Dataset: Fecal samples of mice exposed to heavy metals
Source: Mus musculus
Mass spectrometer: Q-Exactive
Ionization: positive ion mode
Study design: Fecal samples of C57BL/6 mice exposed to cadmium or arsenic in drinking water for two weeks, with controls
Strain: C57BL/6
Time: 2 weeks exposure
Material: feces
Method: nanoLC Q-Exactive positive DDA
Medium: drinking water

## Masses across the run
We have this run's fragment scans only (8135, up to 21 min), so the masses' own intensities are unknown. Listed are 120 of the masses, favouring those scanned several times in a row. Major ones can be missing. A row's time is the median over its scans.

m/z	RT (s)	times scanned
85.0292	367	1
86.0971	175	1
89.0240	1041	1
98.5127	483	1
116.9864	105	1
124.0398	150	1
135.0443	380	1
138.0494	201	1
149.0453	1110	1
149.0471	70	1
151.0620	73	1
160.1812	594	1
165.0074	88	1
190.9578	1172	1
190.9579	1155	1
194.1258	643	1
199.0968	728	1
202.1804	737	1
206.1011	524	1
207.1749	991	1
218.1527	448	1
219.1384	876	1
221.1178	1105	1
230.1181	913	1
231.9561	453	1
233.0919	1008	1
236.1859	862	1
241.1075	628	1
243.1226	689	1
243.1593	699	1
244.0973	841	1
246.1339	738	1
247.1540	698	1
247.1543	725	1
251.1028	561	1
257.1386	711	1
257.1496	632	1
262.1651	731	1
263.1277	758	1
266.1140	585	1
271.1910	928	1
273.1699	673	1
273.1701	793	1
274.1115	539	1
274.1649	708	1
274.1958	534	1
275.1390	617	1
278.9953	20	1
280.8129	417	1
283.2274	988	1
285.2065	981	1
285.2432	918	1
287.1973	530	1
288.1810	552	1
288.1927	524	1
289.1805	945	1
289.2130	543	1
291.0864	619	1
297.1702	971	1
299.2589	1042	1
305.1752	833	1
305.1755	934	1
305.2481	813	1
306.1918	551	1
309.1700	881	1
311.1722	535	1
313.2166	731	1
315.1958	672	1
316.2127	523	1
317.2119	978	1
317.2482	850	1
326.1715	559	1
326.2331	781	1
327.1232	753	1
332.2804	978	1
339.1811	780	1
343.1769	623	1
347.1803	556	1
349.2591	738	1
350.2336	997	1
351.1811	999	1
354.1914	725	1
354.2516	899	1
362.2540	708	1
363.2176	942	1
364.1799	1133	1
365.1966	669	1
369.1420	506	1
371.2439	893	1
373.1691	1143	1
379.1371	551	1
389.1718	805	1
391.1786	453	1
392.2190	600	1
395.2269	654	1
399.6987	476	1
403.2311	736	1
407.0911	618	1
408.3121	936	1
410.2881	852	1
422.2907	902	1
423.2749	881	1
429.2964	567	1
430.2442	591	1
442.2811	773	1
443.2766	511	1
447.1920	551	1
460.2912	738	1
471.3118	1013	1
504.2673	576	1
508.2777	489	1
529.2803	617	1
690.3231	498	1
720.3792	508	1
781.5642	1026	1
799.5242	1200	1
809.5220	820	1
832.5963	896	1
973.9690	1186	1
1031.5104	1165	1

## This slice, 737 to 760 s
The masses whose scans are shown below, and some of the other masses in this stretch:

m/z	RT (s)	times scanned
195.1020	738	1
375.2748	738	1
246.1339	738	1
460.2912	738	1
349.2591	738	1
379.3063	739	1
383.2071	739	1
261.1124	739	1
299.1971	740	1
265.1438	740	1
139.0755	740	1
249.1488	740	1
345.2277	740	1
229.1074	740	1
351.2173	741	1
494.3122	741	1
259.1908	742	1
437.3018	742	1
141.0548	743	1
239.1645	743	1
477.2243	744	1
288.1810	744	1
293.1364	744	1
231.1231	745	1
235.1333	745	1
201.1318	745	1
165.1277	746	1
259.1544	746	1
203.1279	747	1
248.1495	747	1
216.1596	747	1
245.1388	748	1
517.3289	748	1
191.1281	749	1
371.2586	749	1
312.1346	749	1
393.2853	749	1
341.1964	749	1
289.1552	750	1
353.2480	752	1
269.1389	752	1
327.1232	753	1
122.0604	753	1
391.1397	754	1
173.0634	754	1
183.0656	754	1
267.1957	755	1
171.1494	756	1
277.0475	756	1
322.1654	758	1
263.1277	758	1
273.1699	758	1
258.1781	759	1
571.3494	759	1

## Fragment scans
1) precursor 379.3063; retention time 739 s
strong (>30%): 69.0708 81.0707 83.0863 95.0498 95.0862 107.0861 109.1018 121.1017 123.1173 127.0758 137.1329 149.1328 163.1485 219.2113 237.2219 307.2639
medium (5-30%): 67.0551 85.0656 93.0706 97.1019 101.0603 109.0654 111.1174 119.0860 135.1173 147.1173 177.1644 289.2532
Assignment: Ion formula probably C20H43O6+. This ion alone may not settle the call.
Assigned peaks: 67.0551 C5H7+ | 69.0708 C5H9+ | 81.0707 C6H9+ | 83.0863 C6H11+ | 85.0656 C5H9O+ | 93.0706 C7H9+ | 95.0498 C6H7O+ | 95.0862 C7H11+ | 97.1019 C7H13+ | 101.0603 C5H9O2+ | 107.0861 C8H11+ | 109.0654 C7H9O+ | 109.1018 C8H13+ | 111.1174 C8H15+ | 119.0860 C9H11+ | 121.1017 C9H13+ | 123.1173 C9H15+ | 127.0758 C7H11O2+ | 135.1173 C10H15+ | 137.1329 C10H17+ | 147.1173 C11H15+ | 149.1328 C11H17+ | 163.1485 C12H19+ | 177.1644 C13H21+ | 289.2532 C20H33O+ | 307.2639 C20H35O2+

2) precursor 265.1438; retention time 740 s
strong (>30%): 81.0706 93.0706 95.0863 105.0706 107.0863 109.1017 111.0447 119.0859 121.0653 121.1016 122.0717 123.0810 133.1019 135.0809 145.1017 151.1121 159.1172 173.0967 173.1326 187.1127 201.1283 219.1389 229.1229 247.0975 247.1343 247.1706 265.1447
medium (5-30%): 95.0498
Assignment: Ion C15H21O4+, likely [M+H]+ of C15H20O4; structure open. Class: Prenol lipids.
Assigned peaks: 81.0706 C6H9+ | 93.0706 C7H9+ | 95.0498 C6H7O+ | 95.0863 C7H11+ | 105.0706 C8H9+ | 107.0863 C8H11+ | 109.1017 C8H13+ | 111.0447 C6H7O2+ | 119.0859 C9H11+ | 121.0653 C8H9O+ | 121.1016 C9H13+ | 123.0810 C8H11O+ | 133.1019 C10H13+ | 135.0809 C9H11O+ | 145.1017 C11H13+ | 151.1121 C10H15O+ | 159.1172 C12H15+ | 173.0967 C12H13O+ loss of C3H8O3 | 173.1326 C13H17+ loss of C2H4O4 | 187.1127 C13H15O+ loss of C2H6O3 | 201.1283 C14H17O+ loss of CH2O2 + H2O | 219.1389 C14H19O2+ loss of CH2O2 | 229.1229 C15H17O2+ loss of 2 H2O | 247.1343 C15H19O3+ loss of H2O | 265.1447 C15H21O4+ (precursor)

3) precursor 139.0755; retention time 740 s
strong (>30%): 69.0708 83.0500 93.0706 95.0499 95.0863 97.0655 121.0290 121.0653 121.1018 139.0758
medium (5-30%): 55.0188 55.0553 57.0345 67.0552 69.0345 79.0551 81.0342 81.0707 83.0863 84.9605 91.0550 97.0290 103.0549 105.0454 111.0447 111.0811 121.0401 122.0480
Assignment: Ion formula C8H11O2+; adduct and structure open.
Assigned peaks: 55.0188 C3H3O+ loss of C5H8O | 55.0553 C4H7+ loss of C4H4O2 | 57.0345 C3H5O+ loss of C5H6O | 67.0552 C5H7+ loss of C3H4O2 | 69.0345 C4H5O+ loss of C4H6O | 69.0708 C5H9+ loss of C3H2O2 | 79.0551 C6H7+ loss of C2H4O2 | 81.0342 C5H5O+ loss of C3H6O | 81.0707 C6H9+ loss of C2H2O2 | 83.0500 C5H7O+ loss of C3H4O | 83.0863 C6H11+ loss of C2O2 | 91.0550 C7H7+ loss of CH4O2 | 93.0706 C7H9+ loss of CH2O2 | 95.0499 C6H7O+ loss of C2H4O | 95.0863 C7H11+ loss of CO2 | 97.0290 C5H5O2+ loss of C3H6 | 97.0655 C6H9O+ loss of C2H2O | 103.0549 C8H7+ loss of 2 H2O | 111.0447 C6H7O2+ loss of C2H4 | 111.0811 C7H11O+ loss of CO | 121.0653 C8H9O+ loss of H2O | 139.0758 C8H11O2+ (precursor)

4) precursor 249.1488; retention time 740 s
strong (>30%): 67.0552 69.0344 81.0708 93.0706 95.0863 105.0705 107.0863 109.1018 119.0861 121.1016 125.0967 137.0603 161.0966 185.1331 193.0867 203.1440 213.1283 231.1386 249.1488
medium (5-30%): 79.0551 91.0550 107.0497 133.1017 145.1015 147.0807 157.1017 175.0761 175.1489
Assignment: Ion C15H21O3+, likely [M+H]+ of C15H20O3; structure open.
Structure candidates for C15H20O3 [M+H]+, most likely first: 0.45 Atractylenolide III, C=C1CCCC2(C)CC3(O)OC(=O)C(C)=C3CC12 | 0.06 parthenolide, C=C1C(=O)OC2C1CCC(C)=CCCC1(C)OC21 | 0.04 CC1=CCC2=C(C)C(=O)OC2(O)CC(C)=CCC1 | 0.45 something else
Assigned peaks: 67.0552 C5H7+ | 69.0344 C4H5O+ | 79.0551 C6H7+ | 81.0708 C6H9+ | 91.0550 C7H7+ | 93.0706 C7H9+ | 95.0863 C7H11+ | 105.0705 C8H9+ | 107.0497 C7H7O+ | 107.0863 C8H11+ | 109.1018 C8H13+ | 119.0861 C9H11+ | 121.1016 C9H13+ | 125.0967 C8H13O+ | 133.1017 C10H13+ | 137.0603 C8H9O2+ | 145.1015 C11H13+ | 147.0807 C10H11O+ | 157.1017 C12H13+ loss of C3H8O3 | 161.0966 C11H13O+ loss of C4H8O2 | 175.0761 C11H11O2+ loss of C4H10O | 175.1489 C13H19+ loss of C2H2O3 | 185.1331 C14H17+ loss of CH2O2 + H2O | 193.0867 C11H13O3+ loss of C4H8 | 203.1440 C14H19O+ loss of CH2O2 | 213.1283 C15H17O+ loss of 2 H2O | 231.1386 C15H19O2+ loss of H2O | 249.1488 C15H21O3+ (precursor)

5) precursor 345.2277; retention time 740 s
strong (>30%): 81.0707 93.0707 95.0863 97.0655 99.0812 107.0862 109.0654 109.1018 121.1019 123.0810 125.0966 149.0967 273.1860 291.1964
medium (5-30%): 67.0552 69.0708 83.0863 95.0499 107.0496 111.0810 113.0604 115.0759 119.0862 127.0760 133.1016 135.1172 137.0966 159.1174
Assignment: Ion C18H33O6+, likely [M+H]+ of C18H32O6; structure open.
Structure candidates for C18H32O6 [M+H]+, most likely first: 0.07 delta14-10-PhytoF, CCC(O)C=CC1OC(C(O)CCCCCCCC(=O)O)CC1O | 0.06 FA 18:2+4O, CCC(O)C1CC(O)C(C=CC(O)CCCCCCCC(=O)O)O1 | 0.04 delta10-13-PhytoF, CCC1OC(C(O)C=CC(O)CCCCCCCC(=O)O)CC1O | 0.04 delta14-9-PhytoF, CCC(O)C=CC(O)C1CC(O)C(CCCCCCCC(=O)O)O1 | 0.79 something else
Assigned peaks: 67.0552 C5H7+ | 69.0708 C5H9+ | 81.0707 C6H9+ | 83.0863 C6H11+ | 93.0707 C7H9+ | 95.0499 C6H7O+ | 95.0863 C7H11+ | 97.0655 C6H9O+ | 99.0812 C6H11O+ | 107.0496 C7H7O+ | 107.0862 C8H11+ | 109.0654 C7H9O+ | 109.1018 C8H13+ | 111.0810 C7H11O+ | 113.0604 C6H9O2+ | 115.0759 C6H11O2+ | 119.0862 C9H11+ | 121.1019 C9H13+ | 123.0810 C8H11O+ | 125.0966 C8H13O+ | 127.0760 C7H11O2+ | 133.1016 C10H13+ | 135.1172 C10H15+ | 137.0966 C9H13O+ | 149.0967 C10H13O+ | 159.1174 C12H15+ | 273.1860 C18H25O2+ | 291.1964 C18H27O3+ loss of 3 H2O

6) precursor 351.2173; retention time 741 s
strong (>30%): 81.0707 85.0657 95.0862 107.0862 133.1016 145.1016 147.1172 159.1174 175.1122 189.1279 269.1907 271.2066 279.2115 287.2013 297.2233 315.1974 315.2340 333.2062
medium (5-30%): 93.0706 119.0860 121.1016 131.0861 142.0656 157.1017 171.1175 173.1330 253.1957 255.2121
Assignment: Ion C20H31O5+, likely [M+H]+ of C20H30O5; structure open.
Assigned peaks: 81.0707 C6H9+ | 85.0657 C5H9O+ | 93.0706 C7H9+ | 95.0862 C7H11+ | 107.0862 C8H11+ | 119.0860 C9H11+ | 121.1016 C9H13+ | 131.0861 C10H11+ | 133.1016 C10H13+ | 145.1016 C11H13+ | 147.1172 C11H15+ | 157.1017 C12H13+ | 159.1174 C12H15+ | 171.1175 C13H15+ | 173.1330 C13H17+ | 175.1122 C12H15O+ | 189.1279 C13H17O+ | 253.1957 C19H25+ | 255.2121 C19H27+ loss of CH4O5 | 269.1907 C19H25O+ | 271.2066 C19H27O+ loss of CH4O4 | 287.2013 C19H27O2+ loss of CH2O2 + H2O | 315.1974 C20H27O3+ loss of 2 H2O | 333.2062 C20H29O4+ loss of H2O

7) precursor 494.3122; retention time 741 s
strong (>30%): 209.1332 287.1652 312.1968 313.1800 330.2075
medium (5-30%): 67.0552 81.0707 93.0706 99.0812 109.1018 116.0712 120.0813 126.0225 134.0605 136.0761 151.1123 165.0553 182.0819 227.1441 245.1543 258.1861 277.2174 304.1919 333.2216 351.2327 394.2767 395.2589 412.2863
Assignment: Ion formula probably C27H44NO7+.
Assigned peaks: 67.0552 C5H7+ | 81.0707 C6H9+ | 93.0706 C7H9+ | 99.0812 C6H11O+ | 109.1018 C8H13+ | 116.0712 C5H10NO2+ | 120.0813 C8H10N+ | 134.0605 C8H8NO+ | 136.0761 C8H10NO+ | 151.1123 C10H15O+ | 165.0553 C9H9O3+ | 182.0819 C9H12NO3+ | 209.1332 C16H17+ | 227.1441 C16H19O+ | 245.1543 C16H21O2+ | 258.1861 C17H24NO+ | 277.2174 C18H29O2+ | 287.1652 C18H23O3+ | 304.1919 C18H26NO3+ | 330.2075 C20H28NO3+ | 333.2216 C24H29O+ | 351.2327 C24H31O2+ | 394.2767 C26H36NO2+ | 395.2589 C26H35O3+ | 412.2863 C26H38NO3+

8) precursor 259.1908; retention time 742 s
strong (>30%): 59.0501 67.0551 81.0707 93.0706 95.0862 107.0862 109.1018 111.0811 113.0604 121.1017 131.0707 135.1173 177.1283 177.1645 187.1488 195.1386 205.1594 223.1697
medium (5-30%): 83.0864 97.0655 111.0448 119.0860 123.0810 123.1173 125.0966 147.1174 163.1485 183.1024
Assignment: Ion C14H27O4+, likely [M+H]+ of C14H26O4; structure open.
Assigned peaks: 59.0501 C3H7O+ | 67.0551 C5H7+ | 81.0707 C6H9+ | 83.0864 C6H11+ | 93.0706 C7H9+ | 95.0862 C7H11+ | 97.0655 C6H9O+ | 107.0862 C8H11+ | 109.1018 C8H13+ | 111.0448 C6H7O2+ | 111.0811 C7H11O+ | 113.0604 C6H9O2+ | 119.0860 C9H11+ | 121.1017 C9H13+ | 123.0810 C8H11O+ | 123.1173 C9H15+ | 125.0966 C8H13O+ | 131.0707 C6H11O3+ | 135.1173 C10H15+ | 147.1174 C11H15+ | 163.1485 C12H19+ | 177.1283 C12H17O+ | 177.1645 C13H21+ | 187.1488 C14H19+ | 195.1386 C12H19O2+ | 205.1594 C14H21O+ loss of 3 H2O | 223.1697 C14H23O2+ loss of 2 H2O

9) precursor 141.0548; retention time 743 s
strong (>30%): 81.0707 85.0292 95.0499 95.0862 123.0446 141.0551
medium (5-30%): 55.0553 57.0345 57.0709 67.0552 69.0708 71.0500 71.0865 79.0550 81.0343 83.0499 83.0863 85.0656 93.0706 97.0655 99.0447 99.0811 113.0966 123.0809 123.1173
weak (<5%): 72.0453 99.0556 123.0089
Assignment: Ion formula C7H9O3+; adduct and structure open.
Assigned peaks: 55.0553 C4H7+ loss of C3H2O3 | 57.0345 C3H5O+ loss of C4H4O2 | 57.0709 C4H9+ loss of C3O3 | 67.0552 C5H7+ loss of C2H2O3 | 69.0708 C5H9+ loss of C2O3 | 71.0500 C4H7O+ loss of C3H2O2 | 79.0550 C6H7+ loss of CH2O3 | 81.0343 C5H5O+ loss of C2H4O2 | 83.0499 C5H7O+ loss of C2H2O2 | 85.0292 C4H5O2+ loss of C3H4O | 85.0656 C5H9O+ loss of C2O2 | 95.0499 C6H7O+ loss of CH2O2 | 97.0655 C6H9O+ loss of CO2 | 99.0447 C5H7O2+ loss of C2H2O | 123.0446 C7H7O2+ loss of H2O | 141.0551 C7H9O3+ (precursor)

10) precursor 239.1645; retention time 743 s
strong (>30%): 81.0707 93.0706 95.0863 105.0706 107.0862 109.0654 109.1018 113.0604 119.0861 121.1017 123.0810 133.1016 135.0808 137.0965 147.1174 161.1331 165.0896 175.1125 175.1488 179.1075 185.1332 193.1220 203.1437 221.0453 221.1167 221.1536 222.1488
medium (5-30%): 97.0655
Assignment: Ion C14H23O3+, likely [M+H]+ of C14H22O3; structure open.
Assigned peaks: 81.0707 C6H9+ | 93.0706 C7H9+ | 95.0863 C7H11+ | 97.0655 C6H9O+ | 105.0706 C8H9+ | 107.0862 C8H11+ | 109.0654 C7H9O+ | 109.1018 C8H13+ | 113.0604 C6H9O2+ | 119.0861 C9H11+ | 121.1017 C9H13+ | 123.0810 C8H11O+ | 133.1016 C10H13+ | 135.0808 C9H11O+ | 137.0965 C9H13O+ | 147.1174 C11H15+ loss of C3H8O3 | 161.1331 C12H17+ loss of C2H6O3 | 175.1125 C12H15O+ | 175.1488 C13H19+ loss of CH2O2 + H2O | 179.1075 C11H15O2+ loss of C3H8O | 185.1332 C14H17+ loss of 3 H2O | 203.1437 C14H19O+ loss of 2 H2O | 221.1536 C14H21O2+ loss of H2O

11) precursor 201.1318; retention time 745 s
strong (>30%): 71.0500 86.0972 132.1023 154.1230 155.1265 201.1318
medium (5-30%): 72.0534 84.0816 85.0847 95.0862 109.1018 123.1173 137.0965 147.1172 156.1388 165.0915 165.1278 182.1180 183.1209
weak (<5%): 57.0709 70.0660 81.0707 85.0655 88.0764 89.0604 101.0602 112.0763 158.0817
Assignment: Ion formula C10H18NO3+; adduct and structure open. What was isolated is the M+1 isotope of that ion.

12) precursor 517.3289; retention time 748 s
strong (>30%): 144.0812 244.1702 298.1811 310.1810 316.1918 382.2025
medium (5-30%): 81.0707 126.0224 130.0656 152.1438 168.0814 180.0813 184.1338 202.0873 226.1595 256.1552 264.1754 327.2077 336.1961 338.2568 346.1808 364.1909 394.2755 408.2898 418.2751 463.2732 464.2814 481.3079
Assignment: Formula candidates: C29H45N2O6+, score 0.63. Assuming C29H45N2O6+: assigned ions: 481.3079 C29H41N2O4+, 464.2814 C29H38NO4+, 418.2751 C28H36NO2+, 394.2755 C26H36NO2+, 338.2568 C16H36NO6+, 327.2077 C20H27N2O2+, 316.1918 C19H26NO3+, 310.1810 C20H24NO2+, 298.1811 C19H24NO2+, 264.1754 C19H22N+, 256.1552 C13H22NO4+, 244.1702 C16H22NO+, 226.1595 C16H20N+, 202.0873 C12H12NO2+, 184.1338 C10H18NO2+, 180.0813 C13H10N+, 168.0814 C12H10N+, 152.1438 C10H18N+, 144.0812 C10H10N+, 130.0656 C9H8N+, 81.0707 C6H9+.

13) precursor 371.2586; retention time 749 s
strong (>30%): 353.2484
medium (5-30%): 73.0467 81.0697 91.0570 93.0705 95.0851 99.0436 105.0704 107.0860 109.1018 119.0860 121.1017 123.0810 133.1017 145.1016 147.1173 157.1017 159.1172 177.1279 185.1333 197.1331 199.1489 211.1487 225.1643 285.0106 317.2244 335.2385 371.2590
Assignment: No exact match. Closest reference: Muricholic acid, CC(CCC(=O)O)C1CCC2C3C(O)C(O)C4CC(O)CCC4(C)C3CCC12C ([M+H-2H2O]+ 373.2737), shifted by -2.0157 (-H2). Ion formula C24H35O3+. The scaffold is a hypothesis.
Assigned peaks: 81.0697 C6H9+ | 93.0705 C7H9+ | 95.0851 C7H11+ | 99.0436 C5H7O2+ | 105.0704 C8H9+ | 107.0860 C8H11+ | 109.1018 C8H13+ | 119.0860 C9H11+ | 121.1017 C9H13+ | 123.0810 C8H11O+ | 133.1017 C10H13+ | 145.1016 C11H13+ | 147.1173 C11H15+ | 157.1017 C12H13+ | 159.1172 C12H15+ | 177.1279 C12H17O+ | 185.1333 C14H17+ | 197.1331 C15H17+ | 199.1489 C15H19+ | 211.1487 C16H19+ | 225.1643 C17H21+ | 335.2385 C24H31O+ loss of 2 H2O | 353.2484 C24H33O2+ loss of H2O | 371.2590 C24H35O3+ (precursor)

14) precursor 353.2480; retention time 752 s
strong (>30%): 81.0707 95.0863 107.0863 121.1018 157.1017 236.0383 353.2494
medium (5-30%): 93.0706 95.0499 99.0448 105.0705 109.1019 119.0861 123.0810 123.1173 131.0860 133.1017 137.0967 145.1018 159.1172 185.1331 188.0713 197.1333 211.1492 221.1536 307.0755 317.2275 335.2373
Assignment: Ion formula C24H33O2+; adduct and structure open.
Assigned peaks: 81.0707 C6H9+ | 93.0706 C7H9+ | 95.0499 C6H7O+ | 95.0863 C7H11+ | 99.0448 C5H7O2+ | 105.0705 C8H9+ | 107.0863 C8H11+ | 109.1019 C8H13+ | 119.0861 C9H11+ | 121.1018 C9H13+ | 123.0810 C8H11O+ | 123.1173 C9H15+ | 131.0860 C10H11+ | 133.1017 C10H13+ | 137.0967 C9H13O+ | 145.1018 C11H13+ | 157.1017 C12H13+ | 159.1172 C12H15+ | 185.1331 C14H17+ | 197.1333 C15H17+ | 211.1492 C16H19+ | 221.1536 C14H21O2+ | 317.2275 C24H29+ loss of 2 H2O | 335.2373 C24H31O+ loss of H2O | 353.2494 C24H33O2+ (precursor)

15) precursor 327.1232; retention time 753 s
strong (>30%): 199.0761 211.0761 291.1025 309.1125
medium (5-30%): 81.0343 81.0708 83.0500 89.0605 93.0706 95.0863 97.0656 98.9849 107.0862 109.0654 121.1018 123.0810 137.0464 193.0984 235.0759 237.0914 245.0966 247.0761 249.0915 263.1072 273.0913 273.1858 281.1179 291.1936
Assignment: Ion formula C19H19O5+; adduct and structure open. Possibly formed in the source.
Assigned peaks: 81.0343 C5H5O+ | 81.0708 C6H9+ | 83.0500 C5H7O+ | 93.0706 C7H9+ | 95.0863 C7H11+ | 97.0656 C6H9O+ | 107.0862 C8H11+ | 109.0654 C7H9O+ | 121.1018 C9H13+ | 123.0810 C8H11O+ | 199.0761 C13H11O2+ | 211.0761 C14H11O2+ | 235.0759 C16H11O2+ loss of C3H8O3 | 237.0914 C16H13O2+ loss of C3H6O3 | 245.0966 C18H13O+ | 247.0761 C17H11O2+ | 249.0915 C17H13O2+ loss of C2H6O3 | 263.1072 C18H15O2+ loss of CH2O2 + H2O | 273.0913 C19H13O2+ loss of 3 H2O | 281.1179 C18H17O3+ loss of CH2O2 | 291.1025 C19H15O3+ loss of 2 H2O | 309.1125 C19H17O4+ loss of H2O

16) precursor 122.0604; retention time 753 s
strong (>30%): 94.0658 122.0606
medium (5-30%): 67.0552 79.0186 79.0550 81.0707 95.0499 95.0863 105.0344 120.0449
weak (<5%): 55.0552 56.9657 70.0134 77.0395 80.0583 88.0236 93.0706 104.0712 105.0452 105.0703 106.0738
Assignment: Ion formula C7H8NO+; adduct and structure open.
Structure candidates, most likely first: 0.17 Benzamide, NC(=O)c1ccccc1 as [M+H]+ | 0.07 Gabaculine, NC1C=CC=C(C(=O)O)C1 as [M+H-H2O]+ | 0.03 NC=C1C=CC=CC1=O as [M+H]+ | 0.03 6-aminocyclohexa-1,3-diene-1-carboxylic acid, NC1CC=CC=C1C(=O)O as [M+H-H2O]+ | 0.70 something else
Assigned peaks: 67.0552 C5H7+ loss of C2HNO | 79.0186 C5H3O+ loss of C2H5N | 79.0550 C6H7+ loss of HNCO | 94.0658 C6H8N+ loss of CO | 95.0499 C6H7O+ loss of HCN | 105.0344 C7H5O+ loss of NH3 | 122.0606 C7H8NO+ (precursor)

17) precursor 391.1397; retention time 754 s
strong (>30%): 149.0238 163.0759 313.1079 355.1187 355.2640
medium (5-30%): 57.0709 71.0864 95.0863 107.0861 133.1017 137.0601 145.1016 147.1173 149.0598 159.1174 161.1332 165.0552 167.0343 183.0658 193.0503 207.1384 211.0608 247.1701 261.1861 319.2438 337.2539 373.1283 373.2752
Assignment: Ion C20H23O8+, likely [M+H]+ of C20H22O8; structure open.
Assigned peaks: 57.0709 C4H9+ | 71.0864 C5H11+ | 95.0863 C7H11+ | 107.0861 C8H11+ | 133.1017 C10H13+ | 137.0601 C8H9O2+ | 145.1016 C11H13+ | 147.1173 C11H15+ | 149.0238 C8H5O3+ | 149.0598 C9H9O2+ | 159.1174 C12H15+ | 161.1332 C12H17+ | 163.0759 C10H11O2+ | 165.0552 C9H9O3+ | 167.0343 C8H7O4+ | 183.0658 C9H11O4+ | 193.0503 C10H9O4+ | 207.1384 C13H19O2+ | 211.0608 C10H11O5+ | 313.1079 C18H17O5+ loss of C2H6O3 | 355.1187 C20H19O6+ loss of 2 H2O | 373.1283 C20H21O7+ loss of H2O

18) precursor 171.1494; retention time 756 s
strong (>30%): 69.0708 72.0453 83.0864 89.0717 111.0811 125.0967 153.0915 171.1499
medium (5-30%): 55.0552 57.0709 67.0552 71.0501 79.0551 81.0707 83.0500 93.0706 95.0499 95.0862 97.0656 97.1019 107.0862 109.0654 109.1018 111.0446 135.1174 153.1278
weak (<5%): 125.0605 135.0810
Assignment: Ion C9H19N2O+, likely [M+H]+ of C9H18N2O; structure open.
Structure candidates for C9H18N2O [M+H]+, most likely first: 0.11 3-Cyclohexyl-1,1-dimethylurea, CN(C)C(=O)NC1CCCCC1 | 0.89 something else
Assigned peaks: 55.0552 C4H7+ | 57.0709 C4H9+ | 67.0552 C5H7+ | 69.0708 C5H9+ | 71.0501 C4H7O+ | 72.0453 C3H6NO+ loss of C6H13N | 79.0551 C6H7+ | 81.0707 C6H9+ loss of C3H10N2O | 83.0500 C5H7O+ loss of C4H12N2 | 83.0864 C6H11+ loss of C3H8N2O | 89.0717 C3H9N2O+ loss of C6H10 | 93.0706 C7H9+ | 95.0862 C7H11+ loss of C2H8N2O | 97.0656 C6H9O+ loss of C3H10N2 | 97.1019 C7H13+ loss of C2H6N2O | 107.0862 C8H11+ | 109.1018 C8H13+ loss of CH6N2O | 111.0811 C7H11O+ loss of C2H8N2 | 125.0967 C8H13O+ loss of CH6N2 | 171.1499 C9H19N2O+ (precursor)

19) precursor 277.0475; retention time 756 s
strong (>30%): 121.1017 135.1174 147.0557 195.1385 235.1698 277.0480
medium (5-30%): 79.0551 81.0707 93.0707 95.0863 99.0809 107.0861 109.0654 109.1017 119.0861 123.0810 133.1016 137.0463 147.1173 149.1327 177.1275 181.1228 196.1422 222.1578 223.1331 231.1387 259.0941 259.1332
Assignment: Small ions: 123.0810 C8H11O+, 121.1017 C9H13+, 119.0861 C9H11+, 109.1017 C8H13+, 109.0654 C7H9O+, 107.0861 C8H11+, 99.0809 C6H11O+, 95.0863 C7H11+, 93.0707 C7H9+, 81.0707 C6H9+, 79.0551 C6H7+.

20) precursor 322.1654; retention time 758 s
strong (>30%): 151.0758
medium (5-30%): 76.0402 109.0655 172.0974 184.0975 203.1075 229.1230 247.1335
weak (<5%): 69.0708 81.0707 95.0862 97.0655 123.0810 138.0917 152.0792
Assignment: Ion C17H24NO5+, likely [M+H]+ of C17H23NO5; structure open. Class: Carboxylic acids and derivatives.
Structure candidates for C17H23NO5 [M+H]+, most likely first: 0.22 Cc1c(O)cc2c(c1C)OC(C)(CCC(=O)NCC(=O)O)CC2 (in silico) | 0.78 something else
Assigned peaks: 76.0402 C2H6NO2+ | 81.0707 C6H9+ | 109.0655 C7H9O+ | 151.0758 C9H11O2+ | 172.0974 C8H14NO3+ | 184.0975 C9H14NO3+ | 203.1075 C13H15O2+ | 229.1230 C15H17O2+ loss of C2H7NO3 | 247.1335 C15H19O3+ loss of C2H5NO2

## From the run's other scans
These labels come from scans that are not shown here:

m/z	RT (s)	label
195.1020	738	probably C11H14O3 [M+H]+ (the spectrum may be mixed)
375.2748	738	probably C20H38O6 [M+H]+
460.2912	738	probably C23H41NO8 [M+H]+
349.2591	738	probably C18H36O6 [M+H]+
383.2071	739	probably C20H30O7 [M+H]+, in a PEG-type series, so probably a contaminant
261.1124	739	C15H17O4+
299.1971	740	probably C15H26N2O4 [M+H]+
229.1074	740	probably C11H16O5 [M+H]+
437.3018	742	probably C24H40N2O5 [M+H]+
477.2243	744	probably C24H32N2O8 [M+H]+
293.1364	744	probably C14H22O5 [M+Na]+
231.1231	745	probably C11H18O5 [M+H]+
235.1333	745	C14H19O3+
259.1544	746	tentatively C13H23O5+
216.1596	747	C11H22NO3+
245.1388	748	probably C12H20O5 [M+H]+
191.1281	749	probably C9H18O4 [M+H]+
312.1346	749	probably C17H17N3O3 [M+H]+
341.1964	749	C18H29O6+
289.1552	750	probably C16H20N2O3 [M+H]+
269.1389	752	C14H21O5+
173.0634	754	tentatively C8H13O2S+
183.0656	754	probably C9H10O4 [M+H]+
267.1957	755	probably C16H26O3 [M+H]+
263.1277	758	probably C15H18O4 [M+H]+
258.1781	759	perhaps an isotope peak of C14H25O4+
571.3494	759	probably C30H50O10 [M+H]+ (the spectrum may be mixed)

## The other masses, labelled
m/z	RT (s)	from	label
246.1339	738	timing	probably [M+NH4]+ of the molecule that gives 229.1074 (C11H16O5)
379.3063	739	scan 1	tentatively C20H43O6+
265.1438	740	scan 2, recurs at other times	probably C15H20O4 [M+H]+ (perhaps background, or a peak's tail)
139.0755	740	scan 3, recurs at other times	C8H11O2+ (perhaps background, or a peak's tail)
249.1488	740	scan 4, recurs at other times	probably C15H20O3 [M+H]+ (perhaps background, or a peak's tail)
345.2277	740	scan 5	probably C18H32O6 [M+H]+
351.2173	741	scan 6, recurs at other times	probably C20H30O5 [M+H]+ (perhaps background, or a peak's tail)
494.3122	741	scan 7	tentatively C27H44NO7+
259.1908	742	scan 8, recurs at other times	probably C14H26O4 [M+H]+ (perhaps background, or a peak's tail)
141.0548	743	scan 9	C7H9O3+
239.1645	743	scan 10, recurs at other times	probably C14H22O3 [M+H]+ (perhaps background, or a peak's tail)
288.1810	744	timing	probably [M+NH4]+ of the molecule that gives 293.1364 (C14H22O5)
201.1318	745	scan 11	perhaps an isotope peak of C10H18NO3+
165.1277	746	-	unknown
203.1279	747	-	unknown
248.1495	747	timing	probably [M+NH4]+ of the molecule that gives 231.1231 (C11H18O5)
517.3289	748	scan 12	unknown
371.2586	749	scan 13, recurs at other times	C24H35O3+ (perhaps background, or a peak's tail)
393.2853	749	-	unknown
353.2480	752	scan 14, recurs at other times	C24H33O2+ (perhaps background, or a peak's tail)
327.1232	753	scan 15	C19H19O5+
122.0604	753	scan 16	C7H8NO+
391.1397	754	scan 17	probably C20H22O8 [M+H]+
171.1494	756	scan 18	probably C9H18N2O [M+H]+
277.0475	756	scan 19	unknown
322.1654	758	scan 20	probably C17H23NO5 [M+H]+
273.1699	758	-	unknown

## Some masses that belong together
- At 740 s, 2 masses probably come from one molecule, C11H16O5: 229.1074 [M+H]+ and 246.1339 [M+NH4]+.
- At 744 s, 2 masses probably come from one molecule, C14H22O5: 293.1364 [M+Na]+ and 288.1810 [M+NH4]+.
- At 745 s, 2 masses probably come from one molecule, C11H18O5: 231.1231 [M+H]+ and 248.1495 [M+NH4]+.